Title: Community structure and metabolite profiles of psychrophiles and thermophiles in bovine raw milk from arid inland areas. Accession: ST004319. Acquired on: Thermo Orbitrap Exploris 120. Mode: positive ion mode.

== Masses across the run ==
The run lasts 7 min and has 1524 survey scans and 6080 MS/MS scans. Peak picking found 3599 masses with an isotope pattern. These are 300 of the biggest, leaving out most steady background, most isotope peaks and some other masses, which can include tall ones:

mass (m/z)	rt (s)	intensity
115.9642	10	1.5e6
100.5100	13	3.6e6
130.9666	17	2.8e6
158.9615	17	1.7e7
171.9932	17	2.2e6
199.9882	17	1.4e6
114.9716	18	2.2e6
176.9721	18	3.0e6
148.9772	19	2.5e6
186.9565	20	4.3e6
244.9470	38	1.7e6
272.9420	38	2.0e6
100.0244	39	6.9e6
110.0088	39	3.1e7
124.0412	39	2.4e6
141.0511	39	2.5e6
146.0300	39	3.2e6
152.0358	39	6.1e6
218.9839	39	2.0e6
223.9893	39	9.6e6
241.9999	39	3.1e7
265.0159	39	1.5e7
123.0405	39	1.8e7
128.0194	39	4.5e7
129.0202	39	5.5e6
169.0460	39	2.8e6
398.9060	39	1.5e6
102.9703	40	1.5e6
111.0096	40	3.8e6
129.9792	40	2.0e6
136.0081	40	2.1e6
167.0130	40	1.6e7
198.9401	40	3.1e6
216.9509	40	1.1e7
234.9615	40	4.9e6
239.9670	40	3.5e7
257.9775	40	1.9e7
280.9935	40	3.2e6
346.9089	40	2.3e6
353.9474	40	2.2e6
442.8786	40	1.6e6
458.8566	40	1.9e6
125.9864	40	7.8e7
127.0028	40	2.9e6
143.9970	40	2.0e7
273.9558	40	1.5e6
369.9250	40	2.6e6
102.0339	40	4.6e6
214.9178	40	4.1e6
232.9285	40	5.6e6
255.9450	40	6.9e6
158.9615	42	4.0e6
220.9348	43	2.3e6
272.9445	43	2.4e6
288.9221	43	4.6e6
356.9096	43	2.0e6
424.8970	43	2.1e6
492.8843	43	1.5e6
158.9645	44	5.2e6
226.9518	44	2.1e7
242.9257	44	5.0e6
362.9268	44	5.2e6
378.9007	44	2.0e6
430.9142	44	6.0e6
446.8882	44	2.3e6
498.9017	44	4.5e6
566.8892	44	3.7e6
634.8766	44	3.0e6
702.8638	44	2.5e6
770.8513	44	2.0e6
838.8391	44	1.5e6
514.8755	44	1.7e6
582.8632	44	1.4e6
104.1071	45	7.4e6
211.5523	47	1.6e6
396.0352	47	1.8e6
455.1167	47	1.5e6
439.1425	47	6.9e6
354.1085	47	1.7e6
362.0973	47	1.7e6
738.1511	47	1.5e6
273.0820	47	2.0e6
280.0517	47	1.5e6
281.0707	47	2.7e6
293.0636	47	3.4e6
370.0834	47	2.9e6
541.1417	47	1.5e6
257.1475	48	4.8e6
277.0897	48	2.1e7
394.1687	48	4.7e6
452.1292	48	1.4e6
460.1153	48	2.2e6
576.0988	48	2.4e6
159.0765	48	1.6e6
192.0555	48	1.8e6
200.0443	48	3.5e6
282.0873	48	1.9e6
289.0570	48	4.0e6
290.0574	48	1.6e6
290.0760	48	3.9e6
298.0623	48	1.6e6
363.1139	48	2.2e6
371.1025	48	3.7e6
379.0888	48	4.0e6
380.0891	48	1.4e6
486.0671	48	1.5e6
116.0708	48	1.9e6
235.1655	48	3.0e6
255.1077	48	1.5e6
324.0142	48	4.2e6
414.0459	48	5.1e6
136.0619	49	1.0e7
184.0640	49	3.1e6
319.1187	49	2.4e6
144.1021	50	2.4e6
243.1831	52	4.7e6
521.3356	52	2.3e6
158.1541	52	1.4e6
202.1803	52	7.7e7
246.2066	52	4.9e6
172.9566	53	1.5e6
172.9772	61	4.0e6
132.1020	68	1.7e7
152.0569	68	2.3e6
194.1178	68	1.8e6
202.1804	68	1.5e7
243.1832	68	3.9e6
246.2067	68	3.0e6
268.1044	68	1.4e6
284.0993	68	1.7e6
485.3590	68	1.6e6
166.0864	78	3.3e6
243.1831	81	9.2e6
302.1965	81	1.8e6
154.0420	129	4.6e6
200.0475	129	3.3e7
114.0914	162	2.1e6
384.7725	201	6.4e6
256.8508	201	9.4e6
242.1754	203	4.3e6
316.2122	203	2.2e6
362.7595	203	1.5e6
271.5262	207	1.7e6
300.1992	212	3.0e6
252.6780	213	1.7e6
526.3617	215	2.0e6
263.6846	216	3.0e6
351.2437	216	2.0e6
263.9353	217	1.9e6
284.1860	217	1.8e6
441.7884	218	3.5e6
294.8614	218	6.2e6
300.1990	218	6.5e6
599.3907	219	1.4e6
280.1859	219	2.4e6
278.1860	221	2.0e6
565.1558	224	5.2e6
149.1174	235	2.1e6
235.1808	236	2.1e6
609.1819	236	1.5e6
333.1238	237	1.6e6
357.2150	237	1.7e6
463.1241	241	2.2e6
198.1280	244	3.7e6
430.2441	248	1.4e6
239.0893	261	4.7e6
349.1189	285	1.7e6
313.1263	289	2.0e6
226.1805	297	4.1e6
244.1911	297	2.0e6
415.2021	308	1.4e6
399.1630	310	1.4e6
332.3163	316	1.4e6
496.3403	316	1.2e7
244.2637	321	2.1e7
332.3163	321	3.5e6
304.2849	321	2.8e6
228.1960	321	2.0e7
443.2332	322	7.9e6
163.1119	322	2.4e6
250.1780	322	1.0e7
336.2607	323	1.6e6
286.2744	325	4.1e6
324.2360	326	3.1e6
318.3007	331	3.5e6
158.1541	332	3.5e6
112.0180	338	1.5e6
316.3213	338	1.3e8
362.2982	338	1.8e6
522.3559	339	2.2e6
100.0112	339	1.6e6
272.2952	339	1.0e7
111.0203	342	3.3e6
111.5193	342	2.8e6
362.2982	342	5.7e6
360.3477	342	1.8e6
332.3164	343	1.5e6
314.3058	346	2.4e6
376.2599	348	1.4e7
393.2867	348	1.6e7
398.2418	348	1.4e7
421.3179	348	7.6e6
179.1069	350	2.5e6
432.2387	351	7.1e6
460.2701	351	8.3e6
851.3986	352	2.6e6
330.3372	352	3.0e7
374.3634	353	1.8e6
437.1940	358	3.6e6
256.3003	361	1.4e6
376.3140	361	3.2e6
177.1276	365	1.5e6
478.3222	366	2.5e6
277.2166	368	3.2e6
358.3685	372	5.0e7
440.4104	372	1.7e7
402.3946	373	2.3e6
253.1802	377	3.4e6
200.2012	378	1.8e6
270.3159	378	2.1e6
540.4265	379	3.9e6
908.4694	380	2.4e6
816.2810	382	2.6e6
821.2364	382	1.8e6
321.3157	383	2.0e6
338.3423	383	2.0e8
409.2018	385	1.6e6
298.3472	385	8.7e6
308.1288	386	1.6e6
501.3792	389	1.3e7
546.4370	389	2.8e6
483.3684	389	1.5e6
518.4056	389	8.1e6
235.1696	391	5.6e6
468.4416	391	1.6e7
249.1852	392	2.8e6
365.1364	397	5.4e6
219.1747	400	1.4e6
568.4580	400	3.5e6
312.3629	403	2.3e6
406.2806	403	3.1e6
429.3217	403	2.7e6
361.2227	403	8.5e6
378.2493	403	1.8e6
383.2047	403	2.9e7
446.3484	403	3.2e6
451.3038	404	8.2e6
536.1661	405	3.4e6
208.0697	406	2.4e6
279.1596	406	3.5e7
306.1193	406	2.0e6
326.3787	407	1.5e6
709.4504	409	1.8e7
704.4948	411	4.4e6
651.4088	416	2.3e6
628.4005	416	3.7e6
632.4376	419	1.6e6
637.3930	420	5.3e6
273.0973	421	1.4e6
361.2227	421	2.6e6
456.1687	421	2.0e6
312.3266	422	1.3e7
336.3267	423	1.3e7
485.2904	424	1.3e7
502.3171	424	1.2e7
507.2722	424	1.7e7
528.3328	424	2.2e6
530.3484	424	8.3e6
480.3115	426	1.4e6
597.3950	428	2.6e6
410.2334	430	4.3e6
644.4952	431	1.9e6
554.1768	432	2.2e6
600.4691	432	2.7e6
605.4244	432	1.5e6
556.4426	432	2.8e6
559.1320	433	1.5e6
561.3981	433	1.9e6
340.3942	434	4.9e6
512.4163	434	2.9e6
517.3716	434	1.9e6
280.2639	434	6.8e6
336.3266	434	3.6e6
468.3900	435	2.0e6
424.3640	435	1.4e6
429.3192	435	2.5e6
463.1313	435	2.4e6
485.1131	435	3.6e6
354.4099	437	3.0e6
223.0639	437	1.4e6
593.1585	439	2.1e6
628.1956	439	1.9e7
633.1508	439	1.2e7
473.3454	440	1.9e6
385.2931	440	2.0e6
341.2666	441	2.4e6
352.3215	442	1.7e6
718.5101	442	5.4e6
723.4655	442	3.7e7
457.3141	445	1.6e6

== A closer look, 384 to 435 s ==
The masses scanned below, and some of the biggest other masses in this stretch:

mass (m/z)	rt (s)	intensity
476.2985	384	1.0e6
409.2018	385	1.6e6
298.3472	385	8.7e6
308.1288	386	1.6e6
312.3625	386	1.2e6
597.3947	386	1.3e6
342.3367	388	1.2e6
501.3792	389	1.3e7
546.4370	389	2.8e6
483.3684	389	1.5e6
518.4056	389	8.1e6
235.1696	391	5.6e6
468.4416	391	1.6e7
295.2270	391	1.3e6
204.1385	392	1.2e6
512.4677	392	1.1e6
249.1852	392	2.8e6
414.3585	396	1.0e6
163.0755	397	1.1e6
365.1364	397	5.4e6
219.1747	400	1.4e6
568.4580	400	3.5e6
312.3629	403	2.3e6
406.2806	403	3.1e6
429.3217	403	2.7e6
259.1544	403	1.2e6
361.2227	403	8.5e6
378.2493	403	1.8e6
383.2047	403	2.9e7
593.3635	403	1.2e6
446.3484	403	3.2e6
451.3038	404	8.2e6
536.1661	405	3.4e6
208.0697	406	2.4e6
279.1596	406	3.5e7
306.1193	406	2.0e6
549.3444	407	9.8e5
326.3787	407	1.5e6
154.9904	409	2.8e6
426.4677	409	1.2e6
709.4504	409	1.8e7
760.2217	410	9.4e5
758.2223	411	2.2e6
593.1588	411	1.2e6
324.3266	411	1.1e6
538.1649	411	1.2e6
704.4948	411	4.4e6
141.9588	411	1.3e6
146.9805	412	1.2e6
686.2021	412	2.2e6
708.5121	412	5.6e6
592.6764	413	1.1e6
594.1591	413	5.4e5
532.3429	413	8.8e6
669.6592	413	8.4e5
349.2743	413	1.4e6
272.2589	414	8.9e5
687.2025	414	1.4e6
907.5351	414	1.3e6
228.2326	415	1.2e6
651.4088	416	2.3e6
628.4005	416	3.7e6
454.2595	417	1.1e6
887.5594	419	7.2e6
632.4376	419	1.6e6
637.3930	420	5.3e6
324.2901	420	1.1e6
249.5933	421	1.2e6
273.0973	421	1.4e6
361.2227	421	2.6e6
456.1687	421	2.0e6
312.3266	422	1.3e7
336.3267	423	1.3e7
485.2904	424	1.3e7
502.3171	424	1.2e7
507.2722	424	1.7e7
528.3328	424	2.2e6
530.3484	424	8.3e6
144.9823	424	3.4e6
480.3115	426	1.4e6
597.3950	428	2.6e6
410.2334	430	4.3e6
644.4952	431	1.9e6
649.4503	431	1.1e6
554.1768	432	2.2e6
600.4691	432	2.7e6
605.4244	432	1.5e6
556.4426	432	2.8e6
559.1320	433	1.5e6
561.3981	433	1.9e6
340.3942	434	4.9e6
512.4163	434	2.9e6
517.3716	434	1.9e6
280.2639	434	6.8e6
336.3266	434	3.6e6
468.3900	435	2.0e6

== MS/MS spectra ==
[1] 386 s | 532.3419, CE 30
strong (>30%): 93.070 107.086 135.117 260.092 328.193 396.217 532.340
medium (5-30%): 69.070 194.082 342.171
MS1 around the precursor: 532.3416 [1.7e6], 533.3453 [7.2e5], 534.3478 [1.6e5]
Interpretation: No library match. No formula scored well. Low-mass fragments fit 135.117 C10H15+, 107.086 C8H11+, 93.070 C7H9+, 69.070 C5H9+.

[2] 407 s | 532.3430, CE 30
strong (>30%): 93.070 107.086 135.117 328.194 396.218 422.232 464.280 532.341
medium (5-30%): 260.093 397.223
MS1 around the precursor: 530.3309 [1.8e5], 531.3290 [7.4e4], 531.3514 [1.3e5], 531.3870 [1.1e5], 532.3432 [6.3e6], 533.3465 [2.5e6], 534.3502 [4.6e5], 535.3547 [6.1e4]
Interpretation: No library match. Formula candidates: C34H46NO4+, score 0.90. If C34H46NO4+: fragments: 464.280 C29H38NO4+, 422.232 C26H32NO4+, 396.218 C24H30NO4+, 260.093 C14H14NO4+, 135.117 C10H15+, 107.086 C8H11+, 93.070 C7H9+. Mass differences fit C5H8 to 464.280.

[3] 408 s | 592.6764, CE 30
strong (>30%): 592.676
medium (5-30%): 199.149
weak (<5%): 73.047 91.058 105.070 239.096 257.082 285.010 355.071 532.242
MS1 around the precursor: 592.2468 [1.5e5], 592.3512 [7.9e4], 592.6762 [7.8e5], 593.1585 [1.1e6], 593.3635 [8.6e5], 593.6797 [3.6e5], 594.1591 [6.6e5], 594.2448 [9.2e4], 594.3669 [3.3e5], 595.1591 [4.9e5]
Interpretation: Likely siloxane background ion. The spectrum may be mixed.

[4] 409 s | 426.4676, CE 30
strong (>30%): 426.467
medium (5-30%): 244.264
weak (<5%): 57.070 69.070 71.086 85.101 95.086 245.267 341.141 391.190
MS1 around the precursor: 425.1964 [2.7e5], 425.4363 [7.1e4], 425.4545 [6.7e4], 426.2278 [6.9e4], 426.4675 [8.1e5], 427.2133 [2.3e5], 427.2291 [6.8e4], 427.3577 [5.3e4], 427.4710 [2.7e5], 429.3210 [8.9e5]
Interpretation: Tentative composition C28H60NO+.
Peak formulas, by exact mass:
57.070: C4H9+
69.070: C5H9+
71.086: C5H11+
85.101: C6H13+
95.086: C7H11+
244.264: C15H34NO+
426.467: precursor

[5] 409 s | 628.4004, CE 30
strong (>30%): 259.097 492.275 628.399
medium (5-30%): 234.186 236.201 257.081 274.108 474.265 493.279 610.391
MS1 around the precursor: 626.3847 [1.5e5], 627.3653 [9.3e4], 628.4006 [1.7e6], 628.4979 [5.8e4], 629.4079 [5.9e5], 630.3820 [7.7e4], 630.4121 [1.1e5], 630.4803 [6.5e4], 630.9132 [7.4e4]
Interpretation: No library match. Formula candidates: C40H54NO5+, score 0.89. If C40H54NO5+: fragment formulas: 610.391 C40H52NO4+, 492.275 C30H38NO5+, 474.265 C30H36NO4+, 274.108 C15H16NO4+, 259.097 C15H15O4+, 257.081 C15H13O4+, 236.201 C15H26NO+, 234.186 C15H24NO+.

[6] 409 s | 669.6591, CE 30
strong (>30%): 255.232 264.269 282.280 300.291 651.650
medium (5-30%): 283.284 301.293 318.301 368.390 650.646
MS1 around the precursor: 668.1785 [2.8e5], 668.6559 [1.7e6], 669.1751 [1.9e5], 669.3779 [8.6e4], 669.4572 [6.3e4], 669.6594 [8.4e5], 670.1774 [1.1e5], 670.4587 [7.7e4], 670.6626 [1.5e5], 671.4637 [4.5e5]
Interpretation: Tentatively the lipid Cer 42:0;O3 (C42H85NO4, [M+H]+). The selected precursor is its M+1 isotope peak.

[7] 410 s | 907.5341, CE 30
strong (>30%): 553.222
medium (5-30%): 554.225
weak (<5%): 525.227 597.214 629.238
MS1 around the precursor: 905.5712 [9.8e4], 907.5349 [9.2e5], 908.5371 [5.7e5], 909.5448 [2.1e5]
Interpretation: Tentative composition C55H72N4NaO6+.
Candidates for C55H72N4O6 [M+Na]+, with the chance of each:
Pheophytin-b, C=Cc1c(C)c2cc3nc(c4c5[nH]c(cc6nc(cc1[nH]2)C(C=O)=C6CC)c(C)c5C(=O)C4C(=O)OC)C(CCC(=O)OCC=C(C)CCCC(C)CCCC(C)CCCC(C)C)C3C, p=13%
something else, p=87%
Peak formulas, by exact mass:
553.222: C33H30N4NaO3+
629.238: C35H34N4NaO6+

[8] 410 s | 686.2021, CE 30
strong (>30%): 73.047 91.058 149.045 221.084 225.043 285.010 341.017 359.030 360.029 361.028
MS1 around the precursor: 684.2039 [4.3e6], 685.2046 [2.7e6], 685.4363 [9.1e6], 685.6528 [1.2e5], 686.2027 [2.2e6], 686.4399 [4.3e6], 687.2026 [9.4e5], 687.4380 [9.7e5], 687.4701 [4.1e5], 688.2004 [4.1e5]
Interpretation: Likely siloxane background ion. The spectrum may be mixed.

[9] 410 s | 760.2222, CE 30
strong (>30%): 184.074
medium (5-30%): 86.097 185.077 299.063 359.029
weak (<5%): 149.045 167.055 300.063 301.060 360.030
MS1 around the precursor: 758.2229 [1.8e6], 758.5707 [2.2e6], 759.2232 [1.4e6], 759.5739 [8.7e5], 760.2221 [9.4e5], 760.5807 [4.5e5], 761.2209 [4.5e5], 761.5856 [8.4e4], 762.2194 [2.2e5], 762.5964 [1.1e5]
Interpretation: Likely siloxane background ion. This scan alone may not settle the call. The spectrum may be mixed.

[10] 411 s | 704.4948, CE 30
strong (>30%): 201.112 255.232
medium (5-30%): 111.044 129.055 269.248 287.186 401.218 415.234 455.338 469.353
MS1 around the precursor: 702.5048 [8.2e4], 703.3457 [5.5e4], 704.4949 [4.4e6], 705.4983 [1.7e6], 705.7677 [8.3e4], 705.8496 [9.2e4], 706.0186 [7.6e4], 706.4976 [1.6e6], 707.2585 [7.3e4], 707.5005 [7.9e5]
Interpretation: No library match. Formula candidates: C37H70NO11+, score 0.81. Top candidate: [M+NH4]+ of C37H66O11. If C37H70NO11+: assigned ions: 469.353 C27H49O6+, 455.338 C26H47O6+, 415.234 C21H35O8+, 401.218 C20H33O8+, 287.186 C15H27O5+, 269.248 C17H33O2+, 255.232 C16H31O2+, 201.112 C10H17O4+, 129.055 C6H9O3+, 111.044 C6H7O2+.

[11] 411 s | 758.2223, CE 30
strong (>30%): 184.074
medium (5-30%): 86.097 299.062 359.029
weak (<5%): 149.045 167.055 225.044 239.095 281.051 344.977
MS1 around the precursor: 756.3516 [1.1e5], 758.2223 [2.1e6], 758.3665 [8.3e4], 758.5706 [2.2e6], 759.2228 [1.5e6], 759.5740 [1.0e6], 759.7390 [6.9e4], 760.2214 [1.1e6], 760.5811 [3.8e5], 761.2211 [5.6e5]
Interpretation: Likely siloxane background ion. This scan alone may not settle the call. The spectrum may be mixed.

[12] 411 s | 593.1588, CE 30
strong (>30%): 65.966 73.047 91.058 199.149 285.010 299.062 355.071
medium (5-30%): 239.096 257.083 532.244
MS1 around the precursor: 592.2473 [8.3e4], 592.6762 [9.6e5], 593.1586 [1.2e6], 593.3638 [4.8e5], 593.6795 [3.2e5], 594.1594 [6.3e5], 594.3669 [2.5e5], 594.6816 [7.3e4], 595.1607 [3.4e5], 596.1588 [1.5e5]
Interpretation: Likely siloxane background ion. The spectrum may be mixed.

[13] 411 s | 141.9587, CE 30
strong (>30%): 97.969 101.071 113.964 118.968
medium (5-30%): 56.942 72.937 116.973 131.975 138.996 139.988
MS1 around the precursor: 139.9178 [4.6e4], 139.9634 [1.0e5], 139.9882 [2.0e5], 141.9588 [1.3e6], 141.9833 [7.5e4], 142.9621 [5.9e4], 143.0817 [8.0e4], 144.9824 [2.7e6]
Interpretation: Likely inorganic or metal-containing ion.

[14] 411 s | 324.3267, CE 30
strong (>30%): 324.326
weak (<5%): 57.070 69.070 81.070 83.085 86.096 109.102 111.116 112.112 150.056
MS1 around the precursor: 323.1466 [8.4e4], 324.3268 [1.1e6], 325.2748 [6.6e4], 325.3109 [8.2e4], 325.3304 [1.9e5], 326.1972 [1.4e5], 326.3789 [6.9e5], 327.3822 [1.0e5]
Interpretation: Tentative composition C21H42NO+.
Candidates for C21H41NO [M+H]+, with the chance of each:
1-piperidin-1-ylhexadecan-1-one, CCCCCCCCCCCCCCCC(=O)N1CCCCC1, p=18%
something else, p=82%
Peak formulas, by exact mass:
57.070: C4H9+
69.070: C5H9+
81.070: C6H9+
83.085: C6H11+
86.096: C5H12N+
109.102: C8H13+
111.116: C8H15+
112.112: C7H14N+
324.326: precursor

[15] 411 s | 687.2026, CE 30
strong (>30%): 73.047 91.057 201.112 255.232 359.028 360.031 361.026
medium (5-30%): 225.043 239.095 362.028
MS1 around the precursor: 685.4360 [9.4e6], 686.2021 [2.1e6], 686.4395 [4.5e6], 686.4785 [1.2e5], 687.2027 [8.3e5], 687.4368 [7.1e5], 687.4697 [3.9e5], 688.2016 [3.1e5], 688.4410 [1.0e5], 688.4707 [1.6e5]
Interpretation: Likely siloxane background ion. The spectrum may be mixed.

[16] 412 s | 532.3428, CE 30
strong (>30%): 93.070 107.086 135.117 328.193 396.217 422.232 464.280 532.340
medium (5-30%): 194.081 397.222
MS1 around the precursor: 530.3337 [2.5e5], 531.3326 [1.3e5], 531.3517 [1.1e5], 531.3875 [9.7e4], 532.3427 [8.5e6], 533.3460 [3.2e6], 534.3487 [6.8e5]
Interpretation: Formula only (level 4): ion C34H46NO4+; adduct uncertain.
Peak formulas, by exact mass:
93.070: C7H9+
107.086: C8H11+
135.117: C10H15+
194.081: C10H12NO3+
396.217: C24H30NO4+
422.232: C26H32NO4+
464.280: C29H38NO4+ (loss of C5H8)
532.340: precursor

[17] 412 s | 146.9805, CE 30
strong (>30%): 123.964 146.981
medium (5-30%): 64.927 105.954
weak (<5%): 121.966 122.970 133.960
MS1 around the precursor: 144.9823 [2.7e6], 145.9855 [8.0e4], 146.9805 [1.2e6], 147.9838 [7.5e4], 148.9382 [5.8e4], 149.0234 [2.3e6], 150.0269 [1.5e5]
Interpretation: Probably not a sample metabolite as such: magnesium adduct ion, MgC2H4N2O2Cl+.

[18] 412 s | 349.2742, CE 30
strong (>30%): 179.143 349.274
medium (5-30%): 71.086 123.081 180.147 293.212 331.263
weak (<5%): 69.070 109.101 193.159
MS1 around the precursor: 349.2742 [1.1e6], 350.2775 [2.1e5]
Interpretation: Ion formula C22H37O3+; adduct and structure open.
Peak formulas, by exact mass:
71.086: C5H11+
123.081: C8H11O+
179.143: C12H19O+
193.159: C13H21O+
293.212: C18H29O3+ (loss of C4H8)
331.263: C22H35O2+ (loss of H2O)
349.274: precursor

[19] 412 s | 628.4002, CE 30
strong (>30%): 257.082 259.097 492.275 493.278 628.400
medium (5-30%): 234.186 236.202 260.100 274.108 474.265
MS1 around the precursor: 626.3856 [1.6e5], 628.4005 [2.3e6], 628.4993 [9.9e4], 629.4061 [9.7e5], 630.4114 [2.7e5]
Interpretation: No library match. Formula candidates: C40H54NO5+, score 0.82. If C40H54NO5+: peaks explained: 492.275 C30H38NO5+, 474.265 C30H36NO4+, 274.108 C15H16NO4+, 259.097 C15H15O4+, 257.082 C15H13O4+, 236.202 C15H26NO+, 234.186 C15H24NO+.

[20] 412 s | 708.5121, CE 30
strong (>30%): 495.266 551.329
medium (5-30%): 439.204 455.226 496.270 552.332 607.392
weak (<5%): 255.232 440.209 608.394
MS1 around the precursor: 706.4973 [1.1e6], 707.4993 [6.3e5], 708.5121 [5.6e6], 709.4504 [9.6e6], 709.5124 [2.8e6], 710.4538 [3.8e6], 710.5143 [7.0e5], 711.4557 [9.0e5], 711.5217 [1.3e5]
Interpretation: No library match. Formula candidates: C44H71NO4P+, score 0.27.

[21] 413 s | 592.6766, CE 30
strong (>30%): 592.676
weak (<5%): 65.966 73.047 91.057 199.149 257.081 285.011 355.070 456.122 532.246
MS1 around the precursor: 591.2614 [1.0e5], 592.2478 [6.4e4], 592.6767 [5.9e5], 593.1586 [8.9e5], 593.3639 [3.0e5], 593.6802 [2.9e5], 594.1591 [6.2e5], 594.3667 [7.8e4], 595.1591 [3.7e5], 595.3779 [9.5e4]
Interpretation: Likely siloxane background ion. The spectrum may be mixed.

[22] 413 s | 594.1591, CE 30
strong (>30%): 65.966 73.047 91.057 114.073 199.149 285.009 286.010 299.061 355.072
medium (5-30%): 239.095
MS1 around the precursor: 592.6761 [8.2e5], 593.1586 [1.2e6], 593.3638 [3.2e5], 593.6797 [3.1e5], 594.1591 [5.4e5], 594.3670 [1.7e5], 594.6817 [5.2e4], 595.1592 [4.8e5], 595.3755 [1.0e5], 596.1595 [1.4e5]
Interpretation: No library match. No formula scored well. The spectrum may be mixed.

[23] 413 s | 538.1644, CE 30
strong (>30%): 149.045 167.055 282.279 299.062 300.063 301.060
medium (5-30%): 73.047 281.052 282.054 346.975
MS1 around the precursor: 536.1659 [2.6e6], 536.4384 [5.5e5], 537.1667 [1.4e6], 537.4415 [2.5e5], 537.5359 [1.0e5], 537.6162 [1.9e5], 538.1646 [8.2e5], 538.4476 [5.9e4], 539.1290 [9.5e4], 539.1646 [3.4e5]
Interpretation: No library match. No formula scored well. Low-mass fragments fit 149.045 C5H9O5+.

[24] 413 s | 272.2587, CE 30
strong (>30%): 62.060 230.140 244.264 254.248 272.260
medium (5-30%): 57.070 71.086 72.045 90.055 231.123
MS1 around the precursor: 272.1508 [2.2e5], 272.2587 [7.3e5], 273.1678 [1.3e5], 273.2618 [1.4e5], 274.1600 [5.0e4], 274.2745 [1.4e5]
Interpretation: Ion C16H34NO2+, likely [M+H]+ of C16H33NO2; structure open.
Peak formulas, by exact mass:
57.070: C4H9+
62.060: C2H8NO+
71.086: C5H11+
72.045: C3H6NO+
90.055: C3H8NO2+
244.264: C15H34NO+ (loss of CO)
254.248: C16H32NO+ (loss of H2O)
272.260: precursor

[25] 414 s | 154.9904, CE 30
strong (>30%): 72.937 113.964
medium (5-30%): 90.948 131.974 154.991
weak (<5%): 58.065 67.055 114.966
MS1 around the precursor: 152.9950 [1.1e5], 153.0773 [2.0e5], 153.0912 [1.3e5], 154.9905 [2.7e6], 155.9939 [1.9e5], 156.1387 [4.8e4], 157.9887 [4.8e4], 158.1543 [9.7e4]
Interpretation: Likely inorganic or metal-containing ion.

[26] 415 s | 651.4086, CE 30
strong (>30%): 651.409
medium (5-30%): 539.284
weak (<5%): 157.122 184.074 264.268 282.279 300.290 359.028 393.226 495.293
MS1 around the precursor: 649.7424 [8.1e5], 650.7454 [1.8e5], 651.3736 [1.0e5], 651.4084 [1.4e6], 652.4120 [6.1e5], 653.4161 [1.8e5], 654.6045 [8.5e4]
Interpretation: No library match. No formula scored well. Low-mass fragments fit 157.122 C9H17O2+.

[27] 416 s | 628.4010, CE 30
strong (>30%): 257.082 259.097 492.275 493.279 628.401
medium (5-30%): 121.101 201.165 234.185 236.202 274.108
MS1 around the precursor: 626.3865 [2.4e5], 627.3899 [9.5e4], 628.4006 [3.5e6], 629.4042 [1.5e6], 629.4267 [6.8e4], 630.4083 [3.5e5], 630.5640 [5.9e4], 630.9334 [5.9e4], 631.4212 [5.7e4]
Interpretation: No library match. No formula scored well. Low-mass fragments fit 121.101 C9H13+.

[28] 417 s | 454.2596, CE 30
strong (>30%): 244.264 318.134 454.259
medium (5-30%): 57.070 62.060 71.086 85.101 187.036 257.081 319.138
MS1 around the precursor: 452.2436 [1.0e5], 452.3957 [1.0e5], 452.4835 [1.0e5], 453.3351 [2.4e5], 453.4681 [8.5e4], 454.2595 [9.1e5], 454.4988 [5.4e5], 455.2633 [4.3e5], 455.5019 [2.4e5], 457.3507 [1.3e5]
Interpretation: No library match. Formula candidates: C27H36NO5+, score 0.76. If C27H36NO5+: assigned ions: 318.134 C17H20NO5+, 257.081 C15H13O4+, 85.101 C6H13+, 71.086 C5H11+, 62.060 C2H8NO+, 57.070 C4H9+.

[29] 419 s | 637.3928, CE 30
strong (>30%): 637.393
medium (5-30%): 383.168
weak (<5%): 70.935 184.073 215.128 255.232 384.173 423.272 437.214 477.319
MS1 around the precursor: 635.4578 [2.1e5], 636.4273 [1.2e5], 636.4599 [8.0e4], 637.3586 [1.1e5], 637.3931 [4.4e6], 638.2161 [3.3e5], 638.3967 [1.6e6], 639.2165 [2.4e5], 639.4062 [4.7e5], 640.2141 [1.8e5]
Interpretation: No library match. Formula candidates: C33H58NaO10+, score 0.64. Top candidate: [M+Na]+ of C33H58O10. If C33H58NaO10+: assigned product ions: 477.319 C26H46NaO6+, 437.214 C21H34NaO8+, 423.272 C22H40NaO6+, 383.168 C17H28NaO8+, 255.232 C16H31O2+, 215.128 C11H19O4+.

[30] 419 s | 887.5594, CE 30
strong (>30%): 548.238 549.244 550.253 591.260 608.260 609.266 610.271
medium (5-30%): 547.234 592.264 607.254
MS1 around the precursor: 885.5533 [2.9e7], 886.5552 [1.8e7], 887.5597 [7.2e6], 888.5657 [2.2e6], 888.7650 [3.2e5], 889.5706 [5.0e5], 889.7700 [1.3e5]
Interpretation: Tentative composition C55H73N4O6+. The selected precursor is its M+2 isotope peak.

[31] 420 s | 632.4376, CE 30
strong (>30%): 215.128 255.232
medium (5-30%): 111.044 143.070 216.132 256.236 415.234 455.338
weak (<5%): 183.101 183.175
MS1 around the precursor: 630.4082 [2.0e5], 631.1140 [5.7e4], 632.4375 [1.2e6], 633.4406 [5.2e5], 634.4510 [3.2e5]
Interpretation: Ion C33H62NO10+, likely [M+NH4]+ of C33H58O10; structure open.
Peak formulas, by exact mass:
111.044: C6H7O2+
143.070: C7H11O3+
183.175: C12H23O+
215.128: C11H19O4+
255.232: C16H31O2+
415.234: C21H35O8+
455.338: C26H47O6+

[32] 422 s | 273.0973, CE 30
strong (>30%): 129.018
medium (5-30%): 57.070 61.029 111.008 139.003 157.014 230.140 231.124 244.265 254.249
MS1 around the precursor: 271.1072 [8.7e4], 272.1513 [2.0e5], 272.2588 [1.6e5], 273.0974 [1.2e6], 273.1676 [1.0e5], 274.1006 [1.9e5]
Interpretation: Ion formula C12H17O7+; adduct and structure open.
Peak formulas, by exact mass:
57.070: C4H9+
61.029: C2H5O2+
111.008: C5H3O3+
129.018: C5H5O4+
157.014: C6H5O5+

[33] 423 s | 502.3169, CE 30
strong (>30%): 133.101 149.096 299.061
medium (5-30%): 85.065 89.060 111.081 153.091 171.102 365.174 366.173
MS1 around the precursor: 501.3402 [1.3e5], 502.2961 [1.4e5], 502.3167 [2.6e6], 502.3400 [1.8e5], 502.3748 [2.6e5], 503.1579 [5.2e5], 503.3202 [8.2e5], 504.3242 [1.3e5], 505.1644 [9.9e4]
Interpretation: Tentatively CCCc1ccc(C2OC(C(O)CO)C3OC(c4ccc(CCC)cc4)OC(CCC)C3O2)cc1 (C29H40O6, [M+NH4]+).
Candidates for C29H40O6 [M+NH4]+, with the chance of each:
CCCc1ccc(C2OC(C(O)CO)C3OC(c4ccc(CCC)cc4)OC(CCC)C3O2)cc1, p=54%
something else, p=46%
Peak formulas, by exact mass:
85.065: C5H9O+
111.081: C7H11O+
133.101: C10H13+
149.096: C10H13O+
153.091: C9H13O2+
171.102: C9H15O3+

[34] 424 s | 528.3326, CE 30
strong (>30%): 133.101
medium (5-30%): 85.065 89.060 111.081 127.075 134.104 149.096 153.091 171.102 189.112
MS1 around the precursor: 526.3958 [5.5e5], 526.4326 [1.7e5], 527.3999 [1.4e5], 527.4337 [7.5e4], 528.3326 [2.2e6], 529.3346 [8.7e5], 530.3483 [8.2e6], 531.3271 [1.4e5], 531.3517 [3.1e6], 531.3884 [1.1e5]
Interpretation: Tentative composition C31H46NO6+.
Peak formulas, by exact mass:
85.065: C5H9O+
111.081: C7H11O+
127.075: C7H11O2+
133.101: C10H13+
149.096: C10H13O+
153.091: C9H13O2+
171.102: C9H15O3+
189.112: C9H17O4+

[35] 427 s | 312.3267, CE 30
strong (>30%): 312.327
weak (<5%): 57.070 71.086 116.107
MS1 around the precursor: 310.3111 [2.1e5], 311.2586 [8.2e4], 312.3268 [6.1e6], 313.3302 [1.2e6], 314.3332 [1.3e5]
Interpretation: Ion C20H42NO+, likely [M+H]+ of C20H41NO; structure open.
Peak formulas, by exact mass:
57.070: C4H9+
71.086: C5H11+
116.107: C6H14NO+
312.327: precursor

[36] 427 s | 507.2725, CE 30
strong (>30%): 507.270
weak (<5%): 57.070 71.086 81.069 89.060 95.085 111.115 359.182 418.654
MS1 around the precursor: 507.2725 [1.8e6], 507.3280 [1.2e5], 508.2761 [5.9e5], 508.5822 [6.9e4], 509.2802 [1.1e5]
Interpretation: Comes out with scan 33, and the two masses fit one molecule, C29H40O6, as [M+NH4]+ there and [M+Na]+ here. The ion is then C29H40NaO6+.
Peak formulas, by exact mass:
57.070: C4H9+
71.086: C5H11+
81.069: C6H9+
95.085: C7H11+
507.270: precursor

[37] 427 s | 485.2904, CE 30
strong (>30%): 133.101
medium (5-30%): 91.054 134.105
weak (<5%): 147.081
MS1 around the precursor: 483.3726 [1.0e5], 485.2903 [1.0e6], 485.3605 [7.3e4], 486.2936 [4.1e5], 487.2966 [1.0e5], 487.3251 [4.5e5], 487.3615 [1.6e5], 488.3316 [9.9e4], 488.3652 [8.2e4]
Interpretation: Comes out with scan 33, and the two masses fit one molecule, C29H40O6, as [M+NH4]+ there and [M+H]+ here. C29H40O6, [M+H]+: CCCc1ccc(C2OC(C(O)CO)C3OC(c4ccc(CCC)cc4)OC(CCC)C3O2)cc1 or an isomer (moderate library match).
Peak formulas, by exact mass:
91.054: C7H7+
133.101: C10H13+
147.081: C10H11O+

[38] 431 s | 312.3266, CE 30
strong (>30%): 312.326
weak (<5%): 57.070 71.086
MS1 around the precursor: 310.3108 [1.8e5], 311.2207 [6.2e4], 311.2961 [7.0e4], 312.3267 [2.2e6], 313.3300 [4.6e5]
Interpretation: Ion formula C20H42NO+; adduct and structure open. This scan alone may not settle the call.
Peak formulas, by exact mass:
57.070: C4H9+
71.086: C5H11+
312.326: precursor

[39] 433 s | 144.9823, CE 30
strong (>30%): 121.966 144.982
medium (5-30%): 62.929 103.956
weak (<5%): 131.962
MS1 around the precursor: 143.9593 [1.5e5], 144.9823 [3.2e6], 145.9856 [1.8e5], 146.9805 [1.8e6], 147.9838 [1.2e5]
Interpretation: Likely inorganic or metal-containing ion.

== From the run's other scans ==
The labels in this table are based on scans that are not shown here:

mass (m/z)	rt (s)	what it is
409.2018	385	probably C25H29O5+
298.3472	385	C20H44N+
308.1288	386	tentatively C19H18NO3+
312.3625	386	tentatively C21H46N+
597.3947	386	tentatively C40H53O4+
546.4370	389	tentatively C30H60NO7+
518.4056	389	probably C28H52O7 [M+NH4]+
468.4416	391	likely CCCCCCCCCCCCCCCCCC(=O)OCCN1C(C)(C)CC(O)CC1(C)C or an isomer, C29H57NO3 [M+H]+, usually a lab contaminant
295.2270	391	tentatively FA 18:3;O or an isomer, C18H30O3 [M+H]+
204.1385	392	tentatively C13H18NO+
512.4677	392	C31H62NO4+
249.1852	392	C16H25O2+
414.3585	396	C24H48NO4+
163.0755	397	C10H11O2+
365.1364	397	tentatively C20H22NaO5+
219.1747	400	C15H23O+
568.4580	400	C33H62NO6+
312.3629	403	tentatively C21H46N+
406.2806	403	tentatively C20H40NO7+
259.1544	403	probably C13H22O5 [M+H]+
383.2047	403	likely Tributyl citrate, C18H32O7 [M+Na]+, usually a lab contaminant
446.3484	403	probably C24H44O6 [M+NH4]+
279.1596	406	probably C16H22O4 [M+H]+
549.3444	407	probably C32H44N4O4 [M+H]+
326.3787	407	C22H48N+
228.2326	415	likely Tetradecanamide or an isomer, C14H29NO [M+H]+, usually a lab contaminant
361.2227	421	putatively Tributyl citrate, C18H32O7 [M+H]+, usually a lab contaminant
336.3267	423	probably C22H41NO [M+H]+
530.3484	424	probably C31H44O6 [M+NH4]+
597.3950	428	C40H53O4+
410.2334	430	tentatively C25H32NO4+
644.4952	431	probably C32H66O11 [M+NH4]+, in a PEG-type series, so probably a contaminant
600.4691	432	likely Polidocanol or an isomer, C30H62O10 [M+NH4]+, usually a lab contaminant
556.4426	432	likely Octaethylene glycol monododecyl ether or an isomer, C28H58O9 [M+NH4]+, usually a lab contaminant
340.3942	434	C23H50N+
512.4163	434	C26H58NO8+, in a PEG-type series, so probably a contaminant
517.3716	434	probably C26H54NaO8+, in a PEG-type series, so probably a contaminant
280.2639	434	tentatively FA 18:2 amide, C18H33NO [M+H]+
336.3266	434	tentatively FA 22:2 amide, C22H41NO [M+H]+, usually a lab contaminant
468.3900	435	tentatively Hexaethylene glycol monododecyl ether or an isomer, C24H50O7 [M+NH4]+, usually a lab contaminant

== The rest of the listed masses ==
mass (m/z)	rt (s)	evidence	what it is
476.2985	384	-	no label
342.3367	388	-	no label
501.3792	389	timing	probably [M+H]+ of the molecule that gives 518.4056 (C28H52O7)
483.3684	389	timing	probably [M+H-H2O]+ of the molecule that gives 518.4056 (C28H52O7)
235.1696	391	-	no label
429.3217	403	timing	probably [M+H]+ of the molecule that gives 446.3484 (C24H44O6)
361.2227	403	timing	probably [M+H]+ of the molecule that gives 383.2047 (likely Tributyl citrate), usually a lab contaminant
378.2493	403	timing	probably [M+NH4]+ of the molecule that gives 383.2047 (likely Tributyl citrate), usually a lab contaminant
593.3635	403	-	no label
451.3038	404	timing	probably [M+Na]+ of the molecule that gives 446.3484 (C24H44O6)
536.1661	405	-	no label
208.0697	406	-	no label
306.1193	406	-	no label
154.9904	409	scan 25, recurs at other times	probably an inorganic or metal-containing ion (perhaps background, or a peak's tail)
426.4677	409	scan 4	tentatively C28H60NO+
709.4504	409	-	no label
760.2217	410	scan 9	probably a siloxane background ion
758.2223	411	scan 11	probably a siloxane background ion
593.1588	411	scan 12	probably a siloxane background ion
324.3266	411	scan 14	tentatively C21H42NO+
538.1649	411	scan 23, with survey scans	probably an isotope peak of 536.1661
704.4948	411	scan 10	no label
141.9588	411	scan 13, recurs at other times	probably an inorganic or metal-containing ion (perhaps background, or a peak's tail)
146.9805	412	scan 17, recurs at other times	probably a magnesium adduct ion (perhaps background, or a peak's tail)
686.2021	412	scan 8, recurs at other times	probably a siloxane background ion (perhaps background, or a peak's tail)
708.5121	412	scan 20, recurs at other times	no label (perhaps background, or a peak's tail)
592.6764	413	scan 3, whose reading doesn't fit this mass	no label
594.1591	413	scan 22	no label
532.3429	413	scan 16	C34H46NO4+
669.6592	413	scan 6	perhaps an isotope peak of C42H86NO4+
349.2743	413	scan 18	C22H37O3+
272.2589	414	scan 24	probably C16H33NO2 [M+H]+
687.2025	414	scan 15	probably a siloxane background ion
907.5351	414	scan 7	tentatively C55H72N4NaO6+
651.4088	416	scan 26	no label
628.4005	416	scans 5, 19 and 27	no label
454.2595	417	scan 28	no label
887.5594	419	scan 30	perhaps an isotope peak of C55H73N4O6+
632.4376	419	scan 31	probably C33H58O10 [M+NH4]+
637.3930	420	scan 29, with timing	probably [M+Na]+ of the molecule that gives 632.4376 (C33H58O10)
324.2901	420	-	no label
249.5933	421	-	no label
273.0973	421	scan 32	C12H17O7+
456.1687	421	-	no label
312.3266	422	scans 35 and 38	probably C20H41NO [M+H]+
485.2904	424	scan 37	tentatively CCCc1ccc(C2OC(C(O)CO)C3OC(c4ccc(CCC)cc4)OC(CCC)C3O2)cc1 or an isomer, C29H40O6 [M+H]+
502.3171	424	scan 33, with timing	probably [M+NH4]+ of the molecule that gives 485.2904 (C29H40O6)
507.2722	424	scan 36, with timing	probably [M+Na]+ of the molecule that gives 485.2904 (C29H40O6)
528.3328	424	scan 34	tentatively C31H46NO6+
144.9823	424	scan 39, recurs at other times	probably an inorganic or metal-containing ion (perhaps background, or a peak's tail)
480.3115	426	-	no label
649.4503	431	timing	probably [M+Na]+ of the molecule that gives 644.4952 (C32H66O11), in a PEG-type series, so probably a contaminant
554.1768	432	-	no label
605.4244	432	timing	probably [M+Na]+ of the molecule that gives 600.4691 (likely Polidocanol or an isomer), usually a lab contaminant
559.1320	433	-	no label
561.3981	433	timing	probably [M+Na]+ of the molecule that gives 556.4426 (likely Octaethylene glycol monododecyl ether or an isomer), usually a lab contaminant

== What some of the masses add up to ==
- At 389 s, 3 masses probably come from one molecule, C28H52O7: 518.4056 [M+NH4]+, 501.3792 [M+H]+ and 483.3684 [M+H-H2O]+.
- At 403 s, 3 masses probably come from one molecule, likely Tributyl citrate (C18H32O7), usually a lab contaminant: 383.2047 [M+Na]+, 361.2227 [M+H]+ and 378.2493 [M+NH4]+.
- At 403 s, 3 masses probably come from one molecule, C24H44O6: 446.3484 [M+NH4]+, 429.3217 [M+H]+ and 451.3038 [M+Na]+.
- At 419 s, 2 masses probably come from one molecule, C33H58O10: 632.4376 [M+NH4]+ and 637.3930 [M+Na]+.
- At 424 s, 3 masses probably come from one molecule, tentatively CCCc1ccc(C2OC(C(O)CO)C3OC(c4ccc(CCC)cc4)OC(CCC)C3O2)cc1 or an isomer (C29H40O6): 485.2904 [M+H]+, 507.2722 [M+Na]+ and 502.3171 [M+NH4]+.
- At 431 s, 2 masses probably come from one molecule, C32H66O11, in a PEG-type series, so probably a contaminant: 644.4952 [M+NH4]+ and 649.4503 [M+Na]+.
- At 432 s, 2 masses probably come from one molecule, likely Polidocanol or an isomer (C30H62O10), usually a lab contaminant: 600.4691 [M+NH4]+ and 605.4244 [M+Na]+.
- At 432 s, 2 masses probably come from one molecule, likely Octaethylene glycol monododecyl ether or an isomer (C28H58O9), usually a lab contaminant: 556.4426 [M+NH4]+ and 561.3981 [M+Na]+.